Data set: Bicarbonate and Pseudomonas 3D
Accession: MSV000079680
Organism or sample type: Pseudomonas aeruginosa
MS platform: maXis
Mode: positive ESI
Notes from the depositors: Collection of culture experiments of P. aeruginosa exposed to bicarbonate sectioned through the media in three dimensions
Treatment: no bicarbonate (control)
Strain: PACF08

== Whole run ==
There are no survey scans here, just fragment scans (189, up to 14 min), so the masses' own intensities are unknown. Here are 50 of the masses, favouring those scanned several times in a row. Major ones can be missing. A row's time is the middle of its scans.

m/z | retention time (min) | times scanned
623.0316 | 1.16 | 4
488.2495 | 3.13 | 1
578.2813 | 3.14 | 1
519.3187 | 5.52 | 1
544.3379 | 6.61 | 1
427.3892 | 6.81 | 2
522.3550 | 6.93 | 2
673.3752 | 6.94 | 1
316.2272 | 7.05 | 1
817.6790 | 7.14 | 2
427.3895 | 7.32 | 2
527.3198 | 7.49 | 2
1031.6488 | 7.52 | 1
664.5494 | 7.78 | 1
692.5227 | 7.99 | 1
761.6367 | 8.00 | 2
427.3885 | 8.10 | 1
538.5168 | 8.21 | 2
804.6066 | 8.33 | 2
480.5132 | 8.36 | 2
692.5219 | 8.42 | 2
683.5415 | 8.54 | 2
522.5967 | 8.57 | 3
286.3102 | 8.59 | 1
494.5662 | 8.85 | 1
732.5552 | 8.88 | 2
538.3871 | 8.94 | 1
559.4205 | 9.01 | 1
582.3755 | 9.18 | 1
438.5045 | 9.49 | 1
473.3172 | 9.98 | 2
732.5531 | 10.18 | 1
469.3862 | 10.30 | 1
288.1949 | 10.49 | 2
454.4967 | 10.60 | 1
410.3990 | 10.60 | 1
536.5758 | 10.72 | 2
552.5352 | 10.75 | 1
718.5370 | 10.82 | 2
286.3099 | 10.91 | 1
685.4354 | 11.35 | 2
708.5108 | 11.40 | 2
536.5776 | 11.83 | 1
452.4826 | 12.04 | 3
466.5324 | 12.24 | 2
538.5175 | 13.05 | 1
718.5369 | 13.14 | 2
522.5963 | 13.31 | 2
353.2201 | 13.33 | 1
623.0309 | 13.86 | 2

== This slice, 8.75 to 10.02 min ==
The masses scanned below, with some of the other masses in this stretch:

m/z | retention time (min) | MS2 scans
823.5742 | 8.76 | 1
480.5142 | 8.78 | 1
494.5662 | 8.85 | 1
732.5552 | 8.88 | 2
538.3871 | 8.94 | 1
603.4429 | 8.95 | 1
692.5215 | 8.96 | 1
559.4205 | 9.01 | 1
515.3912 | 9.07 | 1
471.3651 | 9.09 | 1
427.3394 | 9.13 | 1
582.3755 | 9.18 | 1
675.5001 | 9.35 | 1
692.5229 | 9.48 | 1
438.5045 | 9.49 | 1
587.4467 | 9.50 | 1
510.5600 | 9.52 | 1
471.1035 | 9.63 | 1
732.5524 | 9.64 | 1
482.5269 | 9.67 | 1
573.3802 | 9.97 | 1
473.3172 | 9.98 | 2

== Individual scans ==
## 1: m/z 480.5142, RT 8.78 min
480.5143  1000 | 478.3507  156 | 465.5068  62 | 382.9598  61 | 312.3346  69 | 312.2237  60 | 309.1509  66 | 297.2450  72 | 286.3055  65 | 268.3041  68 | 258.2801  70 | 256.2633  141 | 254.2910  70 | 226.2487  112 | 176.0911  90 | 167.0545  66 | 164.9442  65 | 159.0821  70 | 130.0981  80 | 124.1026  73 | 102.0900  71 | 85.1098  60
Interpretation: Tentative composition C32H66NO+.

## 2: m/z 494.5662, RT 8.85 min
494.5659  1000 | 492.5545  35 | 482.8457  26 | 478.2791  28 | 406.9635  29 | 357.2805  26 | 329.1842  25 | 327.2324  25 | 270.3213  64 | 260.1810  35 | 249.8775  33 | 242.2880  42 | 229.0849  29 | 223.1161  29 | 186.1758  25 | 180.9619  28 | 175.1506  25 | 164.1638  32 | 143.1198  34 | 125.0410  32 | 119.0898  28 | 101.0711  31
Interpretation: Tentative composition C34H72N+.

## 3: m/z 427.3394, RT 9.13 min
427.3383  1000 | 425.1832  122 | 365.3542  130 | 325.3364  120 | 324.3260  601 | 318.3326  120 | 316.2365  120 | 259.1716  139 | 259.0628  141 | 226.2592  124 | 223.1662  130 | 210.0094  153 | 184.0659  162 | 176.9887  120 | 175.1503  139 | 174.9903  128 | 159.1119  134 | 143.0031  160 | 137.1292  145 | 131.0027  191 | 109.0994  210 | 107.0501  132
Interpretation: Low-mass fragments fit 107.0501 C7H7O+.

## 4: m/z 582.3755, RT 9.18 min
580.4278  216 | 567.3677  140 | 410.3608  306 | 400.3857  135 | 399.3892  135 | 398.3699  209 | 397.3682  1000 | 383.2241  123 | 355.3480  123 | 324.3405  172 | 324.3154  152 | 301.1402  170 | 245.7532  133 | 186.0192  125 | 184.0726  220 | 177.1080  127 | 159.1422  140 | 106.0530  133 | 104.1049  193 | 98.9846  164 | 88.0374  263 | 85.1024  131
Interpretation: Tentatively the lipid PS O-22:0 (C28H56NO9P, [M+H]+). Estimated probability 0.57.
Annotated peaks:
410.3608 C25H48NO3+ loss of C3H9O6P
397.3682 C25H49O3+ loss of C3H8NO6P
301.1402 C11H26O7P+
184.0726 C5H15NO4P+
98.9846 H4O4P+

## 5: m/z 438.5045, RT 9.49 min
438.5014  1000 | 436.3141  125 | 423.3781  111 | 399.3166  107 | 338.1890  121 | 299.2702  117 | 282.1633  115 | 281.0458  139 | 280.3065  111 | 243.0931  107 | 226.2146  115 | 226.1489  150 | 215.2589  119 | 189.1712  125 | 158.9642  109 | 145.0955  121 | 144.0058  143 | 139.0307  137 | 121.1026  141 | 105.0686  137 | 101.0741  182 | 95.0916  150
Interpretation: Tentative composition C30H64N+. This scan alone may not settle the call. Much of the strong signal is not assigned to this ion.

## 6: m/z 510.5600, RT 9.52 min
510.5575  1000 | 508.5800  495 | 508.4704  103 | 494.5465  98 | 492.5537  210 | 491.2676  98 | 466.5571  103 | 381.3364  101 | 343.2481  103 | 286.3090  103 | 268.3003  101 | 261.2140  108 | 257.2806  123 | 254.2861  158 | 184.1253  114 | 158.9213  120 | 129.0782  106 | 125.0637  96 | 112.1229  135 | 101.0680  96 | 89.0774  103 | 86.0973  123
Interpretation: Tentative composition C34H72NO+. This scan alone may not settle the call.

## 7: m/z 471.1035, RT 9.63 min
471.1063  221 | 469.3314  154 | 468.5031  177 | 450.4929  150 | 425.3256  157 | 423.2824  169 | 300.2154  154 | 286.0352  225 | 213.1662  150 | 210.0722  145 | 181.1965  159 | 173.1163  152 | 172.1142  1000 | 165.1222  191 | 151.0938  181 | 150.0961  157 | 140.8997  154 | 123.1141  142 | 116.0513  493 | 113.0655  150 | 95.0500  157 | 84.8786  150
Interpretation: Low-mass fragments fit 165.1222 C6H17N2O3+, 95.0500 C6H7O+.

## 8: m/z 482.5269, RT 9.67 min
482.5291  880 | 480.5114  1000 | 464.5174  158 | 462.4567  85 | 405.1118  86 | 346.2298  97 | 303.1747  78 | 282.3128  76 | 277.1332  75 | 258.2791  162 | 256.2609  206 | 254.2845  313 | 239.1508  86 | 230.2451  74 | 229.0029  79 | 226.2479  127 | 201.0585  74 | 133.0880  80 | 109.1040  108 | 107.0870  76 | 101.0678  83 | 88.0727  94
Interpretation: Tentative composition C32H68NO+. This scan alone may not settle the call.

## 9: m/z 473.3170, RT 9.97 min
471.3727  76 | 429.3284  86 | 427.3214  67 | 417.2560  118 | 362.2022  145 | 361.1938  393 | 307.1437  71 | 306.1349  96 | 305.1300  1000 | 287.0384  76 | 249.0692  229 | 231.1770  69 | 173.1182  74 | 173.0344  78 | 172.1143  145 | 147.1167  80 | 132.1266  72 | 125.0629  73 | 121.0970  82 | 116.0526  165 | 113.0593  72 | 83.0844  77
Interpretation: Ion C29H46O3P+, likely [M+H]+ of C29H45O3P; structure open. This scan alone may not settle the call. Estimated probability 0.85.
Ranked candidates for C29H45O3P [M+H]+:
CC(C)(C)c1ccc(OP(C)(=O)Oc2ccc(C(C)(C)C)cc2C(C)(C)C)c(C(C)(C)C)c1 (0.20)
bis(2,4-ditert-butylphenyl) methyl phosphite, COP(Oc1ccc(C(C)(C)C)cc1C(C)(C)C)Oc1ccc(C(C)(C)C)cc1C(C)(C)C (0.11)
Cc1cc(C(C)(C)C)c(OP(O)Oc2ccc(C(C)(C)C)cc2C(C)(C)C)c(C(C)(C)C)c1 (0.09)
something else (0.60)
Annotated peaks:
417.2560 C25H38O3P+ loss of C4H8
362.2022 C21H31O3P+•
361.1938 C21H30O3P+ loss of C8H16
307.1437 C17H24O3P+ loss of C12H22
305.1300 C17H22O3P+ loss of C12H24
147.1167 C11H15+
83.0844 C6H11+

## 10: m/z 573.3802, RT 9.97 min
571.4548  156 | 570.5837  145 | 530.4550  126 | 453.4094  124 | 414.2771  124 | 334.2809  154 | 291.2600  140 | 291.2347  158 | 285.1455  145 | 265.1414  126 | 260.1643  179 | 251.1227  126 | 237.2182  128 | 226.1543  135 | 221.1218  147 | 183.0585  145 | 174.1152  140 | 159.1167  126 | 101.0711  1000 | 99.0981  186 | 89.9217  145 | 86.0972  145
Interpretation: Low-mass fragments fit 159.1167 C12H15+, 101.0711 C4H9N2O+, 86.0972 C5H12N+.

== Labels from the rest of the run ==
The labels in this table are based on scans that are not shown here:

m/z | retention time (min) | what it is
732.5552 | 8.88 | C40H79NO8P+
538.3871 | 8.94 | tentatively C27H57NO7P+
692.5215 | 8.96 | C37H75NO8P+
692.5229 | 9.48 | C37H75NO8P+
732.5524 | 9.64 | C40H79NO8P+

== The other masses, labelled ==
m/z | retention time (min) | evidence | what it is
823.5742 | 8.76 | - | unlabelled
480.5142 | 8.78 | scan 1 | tentatively C32H66NO+
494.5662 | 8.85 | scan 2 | tentatively C34H72N+
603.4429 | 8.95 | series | probably a PEG-type polymer or detergent, one of a series with steps of C2H4O
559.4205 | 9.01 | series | probably a PEG-type polymer or detergent, one of a series with steps of C2H4O
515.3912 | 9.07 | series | probably a PEG-type polymer or detergent, one of a series with steps of C2H4O
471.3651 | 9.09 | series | probably a PEG-type polymer or detergent, one of a series with steps of C2H4O
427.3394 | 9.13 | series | probably a PEG-type polymer or detergent, one of a series with steps of C2H4O
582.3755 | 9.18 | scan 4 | tentatively PS O-22:0, C28H56NO9P [M+H]+
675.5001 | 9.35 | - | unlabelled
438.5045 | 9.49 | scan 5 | tentatively C30H64N+ (the spectrum may be mixed)
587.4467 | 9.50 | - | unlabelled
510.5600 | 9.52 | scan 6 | tentatively C34H72NO+
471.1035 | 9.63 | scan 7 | unlabelled
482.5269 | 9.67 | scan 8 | tentatively C32H68NO+
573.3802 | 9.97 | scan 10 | unlabelled
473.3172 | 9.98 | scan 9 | probably C29H45O3P [M+H]+